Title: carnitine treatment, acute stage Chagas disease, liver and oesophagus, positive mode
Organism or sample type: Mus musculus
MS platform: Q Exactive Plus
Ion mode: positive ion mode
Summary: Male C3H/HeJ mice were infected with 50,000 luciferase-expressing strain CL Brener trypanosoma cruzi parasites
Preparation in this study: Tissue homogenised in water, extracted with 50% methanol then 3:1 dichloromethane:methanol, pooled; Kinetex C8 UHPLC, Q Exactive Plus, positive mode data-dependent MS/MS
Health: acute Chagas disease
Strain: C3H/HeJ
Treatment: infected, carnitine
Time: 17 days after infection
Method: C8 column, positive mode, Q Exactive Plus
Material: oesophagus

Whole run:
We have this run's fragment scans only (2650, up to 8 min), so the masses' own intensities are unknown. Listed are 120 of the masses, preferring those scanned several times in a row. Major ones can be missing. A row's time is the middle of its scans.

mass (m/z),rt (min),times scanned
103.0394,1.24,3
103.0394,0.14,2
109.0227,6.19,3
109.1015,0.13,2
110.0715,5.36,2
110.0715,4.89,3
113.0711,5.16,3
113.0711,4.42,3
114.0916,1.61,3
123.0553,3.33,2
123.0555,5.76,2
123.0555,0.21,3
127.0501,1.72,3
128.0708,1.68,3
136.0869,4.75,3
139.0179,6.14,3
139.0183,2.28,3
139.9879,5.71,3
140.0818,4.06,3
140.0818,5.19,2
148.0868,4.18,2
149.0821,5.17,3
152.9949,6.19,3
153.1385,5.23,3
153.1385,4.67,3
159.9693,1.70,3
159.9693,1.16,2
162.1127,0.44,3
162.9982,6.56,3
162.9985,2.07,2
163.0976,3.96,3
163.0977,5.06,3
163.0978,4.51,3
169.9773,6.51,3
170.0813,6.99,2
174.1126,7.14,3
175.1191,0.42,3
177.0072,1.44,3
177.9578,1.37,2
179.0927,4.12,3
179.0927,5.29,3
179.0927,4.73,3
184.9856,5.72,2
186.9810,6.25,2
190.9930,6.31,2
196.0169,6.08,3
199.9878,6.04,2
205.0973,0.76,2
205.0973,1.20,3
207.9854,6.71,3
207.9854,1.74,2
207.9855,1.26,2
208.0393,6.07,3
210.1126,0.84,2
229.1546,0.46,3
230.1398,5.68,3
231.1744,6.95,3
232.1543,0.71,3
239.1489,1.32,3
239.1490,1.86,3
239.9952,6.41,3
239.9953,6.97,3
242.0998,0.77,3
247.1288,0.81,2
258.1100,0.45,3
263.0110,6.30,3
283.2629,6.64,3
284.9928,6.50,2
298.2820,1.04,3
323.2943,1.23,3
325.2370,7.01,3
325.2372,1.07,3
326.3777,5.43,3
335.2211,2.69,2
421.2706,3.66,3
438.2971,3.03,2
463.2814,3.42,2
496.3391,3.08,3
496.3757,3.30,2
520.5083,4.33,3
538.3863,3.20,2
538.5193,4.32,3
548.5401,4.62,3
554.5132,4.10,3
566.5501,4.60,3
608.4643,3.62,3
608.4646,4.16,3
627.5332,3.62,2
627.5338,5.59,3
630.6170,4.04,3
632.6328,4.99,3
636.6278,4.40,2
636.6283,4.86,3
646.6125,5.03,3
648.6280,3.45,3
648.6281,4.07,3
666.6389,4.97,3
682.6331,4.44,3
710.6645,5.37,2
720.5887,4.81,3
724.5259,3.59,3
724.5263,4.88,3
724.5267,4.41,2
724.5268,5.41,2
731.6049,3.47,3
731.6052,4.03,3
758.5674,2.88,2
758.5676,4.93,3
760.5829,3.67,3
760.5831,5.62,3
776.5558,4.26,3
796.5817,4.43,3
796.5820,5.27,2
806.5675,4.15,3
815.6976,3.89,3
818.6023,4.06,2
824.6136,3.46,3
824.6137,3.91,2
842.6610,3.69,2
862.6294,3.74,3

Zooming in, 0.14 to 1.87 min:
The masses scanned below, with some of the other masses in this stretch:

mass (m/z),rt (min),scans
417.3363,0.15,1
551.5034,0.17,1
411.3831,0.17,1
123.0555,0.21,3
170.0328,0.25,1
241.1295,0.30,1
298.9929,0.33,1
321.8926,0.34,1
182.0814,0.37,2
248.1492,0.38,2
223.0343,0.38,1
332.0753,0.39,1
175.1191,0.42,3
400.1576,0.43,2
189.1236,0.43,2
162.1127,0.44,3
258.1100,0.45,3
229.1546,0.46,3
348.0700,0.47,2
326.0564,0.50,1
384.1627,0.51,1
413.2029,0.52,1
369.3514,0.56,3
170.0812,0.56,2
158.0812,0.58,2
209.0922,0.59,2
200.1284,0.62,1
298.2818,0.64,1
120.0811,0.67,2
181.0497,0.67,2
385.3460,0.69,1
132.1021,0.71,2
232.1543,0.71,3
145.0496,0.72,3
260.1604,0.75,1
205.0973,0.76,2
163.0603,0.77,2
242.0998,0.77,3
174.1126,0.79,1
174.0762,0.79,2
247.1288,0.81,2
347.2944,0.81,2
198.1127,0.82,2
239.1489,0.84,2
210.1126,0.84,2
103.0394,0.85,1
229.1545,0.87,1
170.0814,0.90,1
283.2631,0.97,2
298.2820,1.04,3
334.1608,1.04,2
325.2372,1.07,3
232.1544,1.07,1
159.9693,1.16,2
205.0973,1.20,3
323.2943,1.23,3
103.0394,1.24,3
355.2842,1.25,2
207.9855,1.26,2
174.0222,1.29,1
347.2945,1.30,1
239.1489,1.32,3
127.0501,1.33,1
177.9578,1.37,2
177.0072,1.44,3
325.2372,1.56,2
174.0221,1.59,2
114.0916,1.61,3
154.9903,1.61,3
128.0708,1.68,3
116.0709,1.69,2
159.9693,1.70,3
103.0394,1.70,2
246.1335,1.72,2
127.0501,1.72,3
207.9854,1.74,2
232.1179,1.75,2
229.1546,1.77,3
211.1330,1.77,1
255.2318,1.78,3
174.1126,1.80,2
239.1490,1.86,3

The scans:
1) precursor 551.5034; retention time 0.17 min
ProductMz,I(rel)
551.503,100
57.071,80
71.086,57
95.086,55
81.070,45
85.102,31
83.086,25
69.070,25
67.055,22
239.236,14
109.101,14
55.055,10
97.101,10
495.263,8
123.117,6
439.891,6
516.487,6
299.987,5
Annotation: Composition C35H67O4+; not identified further. Likely class: Glycerolipids.
Annotated peaks: 55.055: C4H7+ | 57.071: C4H9+ | 67.055: C5H7+ | 69.070: C5H9+ | 71.086: C5H11+ | 81.070: C6H9+ | 83.086: C6H11+ | 85.102: C6H13+ | 95.086: C7H11+ | 97.101: C7H13+ | 109.101: C8H13+ | 123.117: C9H15+ | 239.236: C16H31O+ | 551.503: precursor

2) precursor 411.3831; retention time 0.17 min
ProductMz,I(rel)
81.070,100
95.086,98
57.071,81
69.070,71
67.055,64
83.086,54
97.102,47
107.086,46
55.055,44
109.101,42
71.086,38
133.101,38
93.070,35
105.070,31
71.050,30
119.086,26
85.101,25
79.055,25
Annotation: Composition C26H51O3+; not identified further.
Annotated peaks: 55.055: C4H7+ | 57.071: C4H9+ | 67.055: C5H7+ | 69.070: C5H9+ | 71.050: C4H7O+ | 71.086: C5H11+ | 79.055: C6H7+ | 81.070: C6H9+ | 83.086: C6H11+ | 85.101: C6H13+ | 93.070: C7H9+ | 95.086: C7H11+ | 97.102: C7H13+ | 105.070: C8H9+ | 107.086: C8H11+ | 109.101: C8H13+ | 119.086: C9H11+ | 133.101: C10H13+

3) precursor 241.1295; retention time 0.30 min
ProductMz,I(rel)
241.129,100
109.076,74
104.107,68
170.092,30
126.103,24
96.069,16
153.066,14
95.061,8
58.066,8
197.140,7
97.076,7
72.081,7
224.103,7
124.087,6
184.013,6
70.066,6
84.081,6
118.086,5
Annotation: Formula C10H16N4O3, ion [M+H]+. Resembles Anserine (Cn1cncc1CC(NC(=O)CCN)C(=O)O) but not peak for peak; possibly an isomer. Compound class: Organic acids and derivatives / Peptidomimetics.
Annotated peaks: 58.066: C3H8N+ | 95.061: C5H7N2+ | 97.076: C5H9N2+ | 109.076: C6H9N2+ | 124.087: C6H10N3+ | 126.103: C6H12N3+ | 153.066: C7H9N2O2+ loss of C3H8N2O | 170.092: C7H12N3O2+ loss of C3H5NO | 197.140: C9H17N4O+ loss of CO2 | 224.103: C10H14N3O3+ loss of NH3 | 241.129: precursor

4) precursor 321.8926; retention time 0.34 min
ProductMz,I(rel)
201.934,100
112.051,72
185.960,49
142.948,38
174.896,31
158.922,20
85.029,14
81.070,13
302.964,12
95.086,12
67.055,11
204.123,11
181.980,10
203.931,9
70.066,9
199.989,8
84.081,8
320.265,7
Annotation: Likely inorganic or metal-containing ion.

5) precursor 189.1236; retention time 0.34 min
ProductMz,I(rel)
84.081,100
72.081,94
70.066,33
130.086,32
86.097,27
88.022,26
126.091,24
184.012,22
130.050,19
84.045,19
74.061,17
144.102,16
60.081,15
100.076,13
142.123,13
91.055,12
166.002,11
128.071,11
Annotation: C8H17N2O3+; most likely C8H16N2O3 as [M+H]+. No structure assigned.
Annotated peaks: 60.081: C3H10N+ | 70.066: C4H8N+ | 72.081: C4H10N+ | 74.061: C3H8NO+ | 84.045: C4H6NO+ | 84.081: C5H10N+ | 86.097: C5H12N+ | 91.055: C7H7+ | 100.076: C5H10NO+ loss of C3H7NO2 | 126.091: C7H12NO+ loss of CH5NO2 | 128.071: C6H10NO2+ loss of C2H7NO | 130.050: C5H8NO3+ loss of C3H9N | 130.086: C6H12NO2+ loss of C2H5NO | 144.102: C7H14NO2+ loss of CH3NO

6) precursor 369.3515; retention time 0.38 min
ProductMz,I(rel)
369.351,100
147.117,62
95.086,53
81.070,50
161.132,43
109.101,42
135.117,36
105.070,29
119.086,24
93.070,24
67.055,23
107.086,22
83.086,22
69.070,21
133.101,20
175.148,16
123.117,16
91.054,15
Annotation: Composition C27H45+; not identified further. Likely class: Steroids and steroid derivatives.
Annotated peaks: 67.055: C5H7+ | 69.070: C5H9+ | 81.070: C6H9+ | 83.086: C6H11+ | 91.054: C7H7+ | 93.070: C7H9+ | 95.086: C7H11+ | 105.070: C8H9+ | 107.086: C8H11+ | 109.101: C8H13+ | 119.086: C9H11+ | 123.117: C9H15+ | 133.101: C10H13+ | 135.117: C10H15+ | 147.117: C11H15+ | 161.132: C12H17+ | 175.148: C13H19+ | 369.351: precursor

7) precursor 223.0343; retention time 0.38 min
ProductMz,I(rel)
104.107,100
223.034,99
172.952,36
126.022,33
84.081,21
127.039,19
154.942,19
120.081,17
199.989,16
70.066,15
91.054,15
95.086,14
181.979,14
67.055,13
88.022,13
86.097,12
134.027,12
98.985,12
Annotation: No confident match or formula.

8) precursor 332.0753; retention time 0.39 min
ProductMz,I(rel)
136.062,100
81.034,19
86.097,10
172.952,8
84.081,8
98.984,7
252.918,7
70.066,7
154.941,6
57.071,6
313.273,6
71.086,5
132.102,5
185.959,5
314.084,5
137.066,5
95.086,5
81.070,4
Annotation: Ion C10H15N5O6P+; neutral C10H14N5O6P, RDBE 7; structure open.
Annotated peaks: 57.071: C4H9+ | 70.066: C4H8N+ | 71.086: C5H11+ | 81.034: C5H5O+ | 81.070: C6H9+ | 84.081: C5H10N+ | 86.097: C5H12N+ | 95.086: C7H11+ | 98.984: H4O4P+ | 136.062: C5H6N5+

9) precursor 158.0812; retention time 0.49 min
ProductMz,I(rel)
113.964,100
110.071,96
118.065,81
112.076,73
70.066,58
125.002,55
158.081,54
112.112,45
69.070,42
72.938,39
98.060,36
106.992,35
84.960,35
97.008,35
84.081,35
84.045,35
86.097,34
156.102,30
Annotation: Ion formula probably C7H12NO3+. This scan alone may not settle the call.

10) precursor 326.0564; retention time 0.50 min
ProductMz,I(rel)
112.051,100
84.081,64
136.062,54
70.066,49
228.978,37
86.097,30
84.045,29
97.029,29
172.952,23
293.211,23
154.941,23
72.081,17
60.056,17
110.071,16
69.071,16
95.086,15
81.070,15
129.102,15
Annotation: Low-mass fragments fit 112.051 C4H6N3O+, 97.029 C5H5O2+, 95.086 C7H11+, 86.097 C5H12N+, 84.081 C5H10N+, 84.045 C4H6NO+, 81.070 C6H9+, 72.081 C4H10N+, 70.066 C4H8N+, 69.071 C5H9+. Often a marker: 86.097 (leucine or isoleucine immonium), 84.081 (lysine or pipecolate immonium), 84.045 (glutamate or glutamine fragment); isomers are possible.

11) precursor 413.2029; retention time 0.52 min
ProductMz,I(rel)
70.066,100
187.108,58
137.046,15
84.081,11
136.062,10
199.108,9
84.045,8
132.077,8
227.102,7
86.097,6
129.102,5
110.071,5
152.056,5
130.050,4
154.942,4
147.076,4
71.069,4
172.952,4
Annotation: C18H29N4O7+; most likely C18H28N4O7 as [M+H]+. No structure assigned. Likely class: Polypeptides.
Annotated peaks: 70.066: C4H8N+ | 84.045: C4H6NO+ | 84.081: C5H10N+ | 86.097: C5H12N+ | 110.071: C5H8N3+ | 129.102: C6H13N2O+ | 130.050: C5H8NO3+ | 132.077: C4H10N3O2+ | 152.056: C4H10NO5+ | 187.108: C8H15N2O3+ | 199.108: C9H15N2O3+ | 227.102: C10H15N2O4+
Possible structures for C18H28N4O7 [M+H]+ (probability): CC(NC(=O)C1CCCN1C(=O)C(CCC(=O)O)NC(=O)C1CCCN1)C(=O)O (in silico) (0.20) | not listed (0.80)

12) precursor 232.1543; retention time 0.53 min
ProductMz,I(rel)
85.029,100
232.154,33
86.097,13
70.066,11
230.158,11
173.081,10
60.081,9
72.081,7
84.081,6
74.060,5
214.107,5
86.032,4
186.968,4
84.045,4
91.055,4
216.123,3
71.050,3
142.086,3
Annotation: [M+H]+ of CAR 4:0, C11H21NO4 (rule-based lipid annotation).
Annotated peaks: 60.081: C3H10N+ | 70.066: C4H8N+ | 72.081: C4H10N+ | 74.060: C3H8NO+ | 84.081: C5H10N+ | 85.029: C4H5O2+ | 86.097: C5H12N+ | 173.081: C8H13O4+ loss of C3H9N | 232.154: precursor

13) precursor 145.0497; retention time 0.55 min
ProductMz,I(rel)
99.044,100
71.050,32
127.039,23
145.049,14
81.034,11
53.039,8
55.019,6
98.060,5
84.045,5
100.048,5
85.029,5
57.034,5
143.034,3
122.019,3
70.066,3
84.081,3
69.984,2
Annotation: Composition C6H9O4+; not identified further.
Annotated peaks: 53.039: C4H5+ loss of C2H4O4 | 55.019: C3H3O+ loss of C3H6O3 | 57.034: C3H5O+ loss of C3H4O3 | 71.050: C4H7O+ loss of C2H2O3 | 81.034: C5H5O+ loss of CH2O2 + H2O | 85.029: C4H5O2+ loss of C2H4O2 | 99.044: C5H7O2+ loss of CH2O2 | 127.039: C6H7O3+ loss of H2O | 145.049: precursor

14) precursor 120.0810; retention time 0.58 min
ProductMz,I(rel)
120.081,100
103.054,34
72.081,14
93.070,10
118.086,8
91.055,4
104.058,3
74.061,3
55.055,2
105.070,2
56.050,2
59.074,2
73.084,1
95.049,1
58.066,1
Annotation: Composition C8H10N+; not identified further. Possibly formed in the source.
Annotated peaks: 55.055: C4H7+ loss of C4H3N | 56.050: C3H6N+ loss of C5H4 | 91.055: C7H7+ loss of CH3N | 93.070: C7H9+ loss of HCN | 103.054: C8H7+ loss of NH3 | 120.081: precursor

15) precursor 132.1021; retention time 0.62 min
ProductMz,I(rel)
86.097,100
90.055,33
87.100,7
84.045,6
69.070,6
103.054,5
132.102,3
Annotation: C6H14NO2+; most likely C6H13NO2 as [M+H]+. No structure assigned. Likely class: Carboxylic acids and derivatives.
Annotated peaks: 69.070: C5H9+ loss of CH5NO2 | 84.045: C4H6NO+ | 86.097: C5H12N+ loss of CH2O2 | 90.055: C3H8NO2+ loss of C3H6 | 132.102: precursor
Possible structures for C6H13NO2 [M+H]+ (probability): Leucine, CC(C)CC(N)C(=O)O (0.47) | Isoleucine, CCC(C)C(N)C(=O)O (0.05) | not listed (0.48)

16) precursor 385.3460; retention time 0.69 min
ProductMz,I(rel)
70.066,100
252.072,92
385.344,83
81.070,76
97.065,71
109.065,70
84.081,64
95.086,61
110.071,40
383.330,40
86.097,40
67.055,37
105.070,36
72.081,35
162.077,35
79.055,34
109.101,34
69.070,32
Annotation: Low-mass fragments fit 110.071 C5H8N3+, 109.101 C8H13+, 105.070 C8H9+, 97.065 C6H9O+, 95.086 C7H11+, 86.097 C5H12N+, 84.081 C5H10N+, 81.070 C6H9+, 79.055 C6H7+, 72.081 C4H10N+, 70.066 C4H8N+, 69.070 C5H9+, 67.055 C5H7+. Often a marker: 110.071 (histidine immonium), 84.081 (lysine or pipecolate immonium), 70.066 (proline immonium); isomers are possible.

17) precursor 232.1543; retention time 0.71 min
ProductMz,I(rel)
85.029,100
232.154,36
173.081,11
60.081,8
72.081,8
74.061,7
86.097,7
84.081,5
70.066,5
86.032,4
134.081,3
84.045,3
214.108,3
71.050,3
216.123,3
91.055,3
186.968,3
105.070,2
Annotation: Fragments are those of a acylcarnitine. Mass fits CAR 4:0, C11H21NO4, as [M+H]+.
Annotated peaks: 60.081: C3H10N+ | 70.066: C4H8N+ | 72.081: C4H10N+ | 74.061: C3H8NO+ | 84.081: C5H10N+ | 85.029: C4H5O2+ | 86.097: C5H12N+ | 173.081: C8H13O4+ loss of C3H9N | 232.154: precursor

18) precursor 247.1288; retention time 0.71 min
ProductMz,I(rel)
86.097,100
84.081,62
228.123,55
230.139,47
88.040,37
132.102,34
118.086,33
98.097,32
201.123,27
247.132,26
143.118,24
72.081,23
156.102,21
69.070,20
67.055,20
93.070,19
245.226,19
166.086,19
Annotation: C10H19N2O5+; most likely C10H18N2O5 as [M+H]+. No structure assigned. Likely class: Carboxylic acids and derivatives.
Annotated peaks: 67.055: C5H7+ | 69.070: C5H9+ | 72.081: C4H10N+ | 84.081: C5H10N+ | 86.097: C5H12N+ | 88.040: C3H6NO2+ | 93.070: C7H9+ | 98.097: C6H12N+ | 118.086: C5H12NO2+ | 132.102: C6H14NO2+ | 143.118: C7H15N2O+ | 156.102: C8H14NO2+ loss of C2H5NO3 | 166.086: C9H12NO2+ | 201.123: C9H17N2O3+ loss of CH2O2 | 247.132: precursor
Possible structures for C10H18N2O5 [M+H]+ (probability): aspartylleucine, CC(C)CC(NC(=O)C(N)CC(=O)O)C(=O)O (0.27) | Asp-Ile, CCC(C)C(NC(=O)C(N)CC(=O)O)C(=O)O (0.17) | not listed (0.56)

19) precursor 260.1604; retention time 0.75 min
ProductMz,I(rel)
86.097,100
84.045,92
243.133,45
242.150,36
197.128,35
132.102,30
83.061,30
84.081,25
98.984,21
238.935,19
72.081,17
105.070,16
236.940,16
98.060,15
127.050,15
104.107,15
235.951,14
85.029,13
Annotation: C11H22N3O4+; most likely C11H21N3O4 as [M+H]+. No structure assigned. Likely class: Carboxylic acids and derivatives.
Annotated peaks: 72.081: C4H10N+ | 83.061: C4H7N2+ | 84.045: C4H6NO+ | 84.081: C5H10N+ | 85.029: C4H5O2+ | 86.097: C5H12N+ | 98.060: C5H8NO+ | 104.107: C5H14NO+ | 105.070: C8H9+ | 127.050: C5H7N2O2+ | 132.102: C6H14NO2+ | 197.128: C10H17N2O2+ loss of CH5NO2 | 242.150: C11H20N3O3+ loss of H2O | 243.133: C11H19N2O4+ loss of NH3

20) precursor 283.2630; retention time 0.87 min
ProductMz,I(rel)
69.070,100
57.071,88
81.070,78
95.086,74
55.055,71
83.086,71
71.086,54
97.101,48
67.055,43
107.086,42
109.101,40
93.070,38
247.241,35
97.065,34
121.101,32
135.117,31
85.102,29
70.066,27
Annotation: Level 4: C18H35O2+.
Annotated peaks: 55.055: C4H7+ | 57.071: C4H9+ | 67.055: C5H7+ | 69.070: C5H9+ | 71.086: C5H11+ | 81.070: C6H9+ | 83.086: C6H11+ | 85.102: C6H13+ | 93.070: C7H9+ | 95.086: C7H11+ | 97.065: C6H9O+ | 97.101: C7H13+ | 107.086: C8H11+ | 109.101: C8H13+ | 121.101: C9H13+ | 135.117: C10H15+ | 247.241: C18H31+ loss of 2 H2O

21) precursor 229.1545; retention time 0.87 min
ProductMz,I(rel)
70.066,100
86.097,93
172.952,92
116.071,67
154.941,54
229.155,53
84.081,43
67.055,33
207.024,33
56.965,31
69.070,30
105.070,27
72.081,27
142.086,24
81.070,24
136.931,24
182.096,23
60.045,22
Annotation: C11H21N2O3+; most likely C11H20N2O3 as [M+H]+. No structure assigned. Likely class: Carboxylic acids and derivatives.
Annotated peaks: 60.045: C2H6NO+ | 67.055: C5H7+ | 69.070: C5H9+ | 70.066: C4H8N+ | 72.081: C4H10N+ | 81.070: C6H9+ | 84.081: C5H10N+ | 86.097: C5H12N+ | 105.070: C8H9+ | 116.071: C5H10NO2+ | 142.086: C7H12NO2+ loss of C4H9NO | 229.155: precursor

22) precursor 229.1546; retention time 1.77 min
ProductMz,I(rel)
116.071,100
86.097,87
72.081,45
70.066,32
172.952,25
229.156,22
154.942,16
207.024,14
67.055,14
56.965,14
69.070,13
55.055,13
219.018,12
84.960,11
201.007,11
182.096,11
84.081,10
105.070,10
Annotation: C11H21N2O3+; most likely C11H20N2O3 as [M+H]+. No structure assigned. Likely class: Carboxylic acids and derivatives.
Annotated peaks: 55.055: C4H7+ | 67.055: C5H7+ | 69.070: C5H9+ | 70.066: C4H8N+ | 72.081: C4H10N+ | 84.081: C5H10N+ | 86.097: C5H12N+ | 105.070: C8H9+ | 116.071: C5H10NO2+ | 229.156: precursor
Possible structures for C11H20N2O3 [M+H]+ (probability): Leucylproline, CC(C)CC(N)C(=O)N1CCCC1C(=O)O (0.22) | H-Ile-Pro-OH, CCC(C)C(N)C(=O)N1CCCC1C(=O)O (0.13) | not listed (0.65)

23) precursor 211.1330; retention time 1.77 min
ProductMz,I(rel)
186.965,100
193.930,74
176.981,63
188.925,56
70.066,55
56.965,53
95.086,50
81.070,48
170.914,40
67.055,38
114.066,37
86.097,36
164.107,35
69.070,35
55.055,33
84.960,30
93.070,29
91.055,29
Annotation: Low-mass fragments fit 95.086 C7H11+, 93.070 C7H9+, 91.055 C7H7+, 86.097 C5H12N+, 81.070 C6H9+, 69.070 C5H9+, 67.055 C5H7+, 55.055 C4H7+. Often a marker: 91.055 (benzyl or tropylium), 86.097 (leucine or isoleucine immonium); isomers are possible.

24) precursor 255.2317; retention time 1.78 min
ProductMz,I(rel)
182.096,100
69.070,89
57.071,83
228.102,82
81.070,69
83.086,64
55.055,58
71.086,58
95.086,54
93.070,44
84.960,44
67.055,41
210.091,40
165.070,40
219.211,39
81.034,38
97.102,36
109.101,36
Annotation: Mass differences fit 2 H2O to 219.211. Low-mass fragments fit 109.101 C8H13+, 97.102 C7H13+, 95.086 C7H11+, 83.086 C6H11+, 81.070 C6H9+, 71.086 C5H11+, 69.070 C5H9+, 67.055 C5H7+, 57.071 C4H9+, 55.055 C4H7+.

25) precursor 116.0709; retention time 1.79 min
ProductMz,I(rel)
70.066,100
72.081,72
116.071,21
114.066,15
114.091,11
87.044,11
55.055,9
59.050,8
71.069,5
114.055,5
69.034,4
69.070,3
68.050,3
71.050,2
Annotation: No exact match. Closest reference: beta-Alanine, NCCC(=O)O ([M+H]+ 90.0550), shifted by +26.0157 (+C2H2). Ion C5H10NO2+, neutral C5H9NO2. The scaffold is a hypothesis.
Annotated peaks: 68.050: C4H6N+ loss of CH4O2 | 69.034: C4H5O+ loss of CH5NO | 70.066: C4H8N+ loss of CH2O2 | 71.050: C4H7O+ loss of CH3NO | 72.081: C4H10N+ loss of CO2 | 116.071: precursor

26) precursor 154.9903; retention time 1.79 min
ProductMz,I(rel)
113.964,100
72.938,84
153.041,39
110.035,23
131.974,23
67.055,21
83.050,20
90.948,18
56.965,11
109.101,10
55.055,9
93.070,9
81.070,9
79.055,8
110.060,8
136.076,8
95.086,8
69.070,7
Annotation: Likely iron adduct ion: FeC4H7N2O+.

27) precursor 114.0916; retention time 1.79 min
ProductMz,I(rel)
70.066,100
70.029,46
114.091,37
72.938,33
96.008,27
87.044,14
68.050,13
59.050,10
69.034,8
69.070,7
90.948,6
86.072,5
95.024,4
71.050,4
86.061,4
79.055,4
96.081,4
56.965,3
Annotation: C6H12NO+; most likely C6H11NO as [M+H]+. No structure assigned.
Annotated peaks: 59.050: C3H7O+ loss of C3H5N | 68.050: C4H6N+ loss of C2H6O | 69.034: C4H5O+ loss of C2H7N | 69.070: C5H9+ loss of CH3NO | 70.029: C3H4NO+ loss of C3H8 | 70.066: C4H8N+ loss of C2H4O | 114.091: precursor
Possible structures (probability): Aminocaproic acid, NCCCCCC(=O)O as [M+H-H2O]+ (0.07) | 2,4,5-trimethyl-2,5-dihydro-1,3-oxazole, CC1=NC(C)OC1C as [M+H]+ (0.04) | 2-[[(1E)-buta-1,3-dienyl]amino]ethanol, C=CC=CNCCO as [M+H]+ (0.03) | not listed (0.86)

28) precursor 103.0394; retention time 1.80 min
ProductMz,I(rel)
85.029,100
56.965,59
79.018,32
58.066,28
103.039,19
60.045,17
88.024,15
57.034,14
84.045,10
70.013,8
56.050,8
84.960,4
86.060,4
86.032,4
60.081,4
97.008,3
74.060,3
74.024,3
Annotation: C4H7O3+; most likely C4H6O3 as [M+H]+. No structure assigned. Much of the strong signal is not assigned to this ion.

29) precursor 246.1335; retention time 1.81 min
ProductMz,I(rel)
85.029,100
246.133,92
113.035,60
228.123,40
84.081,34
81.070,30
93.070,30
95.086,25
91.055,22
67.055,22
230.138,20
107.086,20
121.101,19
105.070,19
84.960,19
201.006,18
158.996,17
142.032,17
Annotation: Ion formula probably C11H20NO5+. Another ion of the same compound would help confirm this.
Annotated peaks: 67.055: C5H7+ | 81.070: C6H9+ | 84.081: C5H10N+ | 85.029: C4H5O2+ | 91.055: C7H7+ | 93.070: C7H9+ | 95.086: C7H11+ | 105.070: C8H9+ | 107.086: C8H11+ | 121.101: C9H13+ | 228.123: C11H18NO4+ loss of H2O | 246.133: precursor

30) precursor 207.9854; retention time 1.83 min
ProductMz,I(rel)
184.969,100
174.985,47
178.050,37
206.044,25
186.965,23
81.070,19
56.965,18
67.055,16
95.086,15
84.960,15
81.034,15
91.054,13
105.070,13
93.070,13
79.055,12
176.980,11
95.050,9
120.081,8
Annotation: No confident match or formula.

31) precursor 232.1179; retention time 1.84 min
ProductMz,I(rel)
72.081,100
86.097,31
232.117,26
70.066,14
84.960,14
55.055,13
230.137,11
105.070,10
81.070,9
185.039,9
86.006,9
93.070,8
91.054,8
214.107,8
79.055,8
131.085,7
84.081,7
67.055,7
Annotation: Ion formula probably C10H18NO5+. Another ion of the same compound would help confirm this.
Annotated peaks: 55.055: C4H7+ | 67.055: C5H7+ | 70.066: C4H8N+ | 72.081: C4H10N+ | 79.055: C6H7+ | 81.070: C6H9+ | 84.081: C5H10N+ | 86.097: C5H12N+ | 91.054: C7H7+ | 93.070: C7H9+ | 105.070: C8H9+ | 214.107: C10H16NO4+ loss of H2O | 232.117: precursor

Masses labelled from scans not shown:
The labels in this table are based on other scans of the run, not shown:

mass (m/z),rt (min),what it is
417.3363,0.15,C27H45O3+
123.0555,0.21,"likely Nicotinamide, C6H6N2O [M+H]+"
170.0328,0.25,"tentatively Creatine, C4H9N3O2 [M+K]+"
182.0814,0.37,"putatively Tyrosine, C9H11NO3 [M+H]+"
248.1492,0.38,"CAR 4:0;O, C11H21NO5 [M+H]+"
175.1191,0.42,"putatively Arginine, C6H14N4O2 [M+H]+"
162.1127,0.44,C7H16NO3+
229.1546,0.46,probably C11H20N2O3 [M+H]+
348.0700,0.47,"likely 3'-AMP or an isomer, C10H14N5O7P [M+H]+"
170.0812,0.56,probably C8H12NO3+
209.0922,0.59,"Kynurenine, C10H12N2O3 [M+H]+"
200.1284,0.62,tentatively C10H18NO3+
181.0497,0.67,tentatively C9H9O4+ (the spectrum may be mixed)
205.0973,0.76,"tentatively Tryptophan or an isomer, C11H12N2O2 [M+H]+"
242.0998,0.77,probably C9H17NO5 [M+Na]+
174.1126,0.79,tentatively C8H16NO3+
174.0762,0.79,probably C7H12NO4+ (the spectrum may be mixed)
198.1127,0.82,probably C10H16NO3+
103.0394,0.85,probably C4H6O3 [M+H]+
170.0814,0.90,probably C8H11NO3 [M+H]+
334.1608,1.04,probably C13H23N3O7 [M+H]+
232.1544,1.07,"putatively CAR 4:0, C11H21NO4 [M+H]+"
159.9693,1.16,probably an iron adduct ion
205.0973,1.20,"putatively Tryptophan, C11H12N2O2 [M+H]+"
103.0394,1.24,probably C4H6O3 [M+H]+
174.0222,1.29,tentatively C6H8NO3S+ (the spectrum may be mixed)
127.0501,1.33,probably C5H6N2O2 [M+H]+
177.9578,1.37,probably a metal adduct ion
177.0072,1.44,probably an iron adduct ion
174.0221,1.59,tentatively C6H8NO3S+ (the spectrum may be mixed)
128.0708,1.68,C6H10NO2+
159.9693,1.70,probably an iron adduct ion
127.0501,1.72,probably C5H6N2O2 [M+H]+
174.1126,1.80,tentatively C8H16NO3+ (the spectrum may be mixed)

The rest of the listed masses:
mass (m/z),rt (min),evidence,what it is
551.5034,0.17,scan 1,C35H67O4+
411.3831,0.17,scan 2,C26H51O3+
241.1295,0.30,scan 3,"tentatively Anserine or an isomer, C10H16N4O3 [M+H]+"
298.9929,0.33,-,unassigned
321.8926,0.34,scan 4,probably an inorganic or metal-containing ion
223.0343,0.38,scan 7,unassigned
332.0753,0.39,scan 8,C10H15N5O6P+
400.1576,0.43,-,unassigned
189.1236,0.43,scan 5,probably C8H16N2O3 [M+H]+
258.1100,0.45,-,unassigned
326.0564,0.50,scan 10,unassigned
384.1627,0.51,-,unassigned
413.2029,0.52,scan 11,probably C18H28N4O7 [M+H]+
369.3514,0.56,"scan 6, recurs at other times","C27H45+ (perhaps background, or a peak's tail)"
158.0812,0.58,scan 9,tentatively C7H12NO3+
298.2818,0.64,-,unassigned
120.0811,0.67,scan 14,C8H10N+
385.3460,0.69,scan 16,unassigned
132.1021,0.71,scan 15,probably C6H13NO2 [M+H]+
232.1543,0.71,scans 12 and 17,"CAR 4:0, C11H21NO4 [M+H]+"
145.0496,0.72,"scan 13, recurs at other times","C6H9O4+ (perhaps background, or a peak's tail)"
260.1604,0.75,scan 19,probably C11H21N3O4 [M+H]+
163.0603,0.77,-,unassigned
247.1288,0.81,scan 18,probably C10H18N2O5 [M+H]+
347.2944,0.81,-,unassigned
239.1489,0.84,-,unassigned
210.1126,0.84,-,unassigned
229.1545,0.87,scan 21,probably C11H20N2O3 [M+H]+
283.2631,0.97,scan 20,C18H35O2+
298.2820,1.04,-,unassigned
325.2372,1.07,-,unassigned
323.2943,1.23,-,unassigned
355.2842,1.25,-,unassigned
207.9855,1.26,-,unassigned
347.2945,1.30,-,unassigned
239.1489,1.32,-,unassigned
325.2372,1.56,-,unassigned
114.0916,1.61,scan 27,probably C6H11NO [M+H]+
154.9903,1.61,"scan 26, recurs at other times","probably an iron adduct ion (perhaps background, or a peak's tail)"
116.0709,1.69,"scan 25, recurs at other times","probably C5H9NO2 [M+H]+ (perhaps background, or a peak's tail)"
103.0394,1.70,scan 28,probably C4H6O3 [M+H]+ (the spectrum may be mixed)
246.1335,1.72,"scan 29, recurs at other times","tentatively C11H20NO5+ (perhaps background, or a peak's tail)"
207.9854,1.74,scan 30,unassigned
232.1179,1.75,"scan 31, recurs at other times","tentatively C10H18NO5+ (perhaps background, or a peak's tail)"
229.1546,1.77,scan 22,probably C11H20N2O3 [M+H]+
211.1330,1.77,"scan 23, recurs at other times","unassigned (perhaps background, or a peak's tail)"
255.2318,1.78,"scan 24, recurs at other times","unassigned (perhaps background, or a peak's tail)"
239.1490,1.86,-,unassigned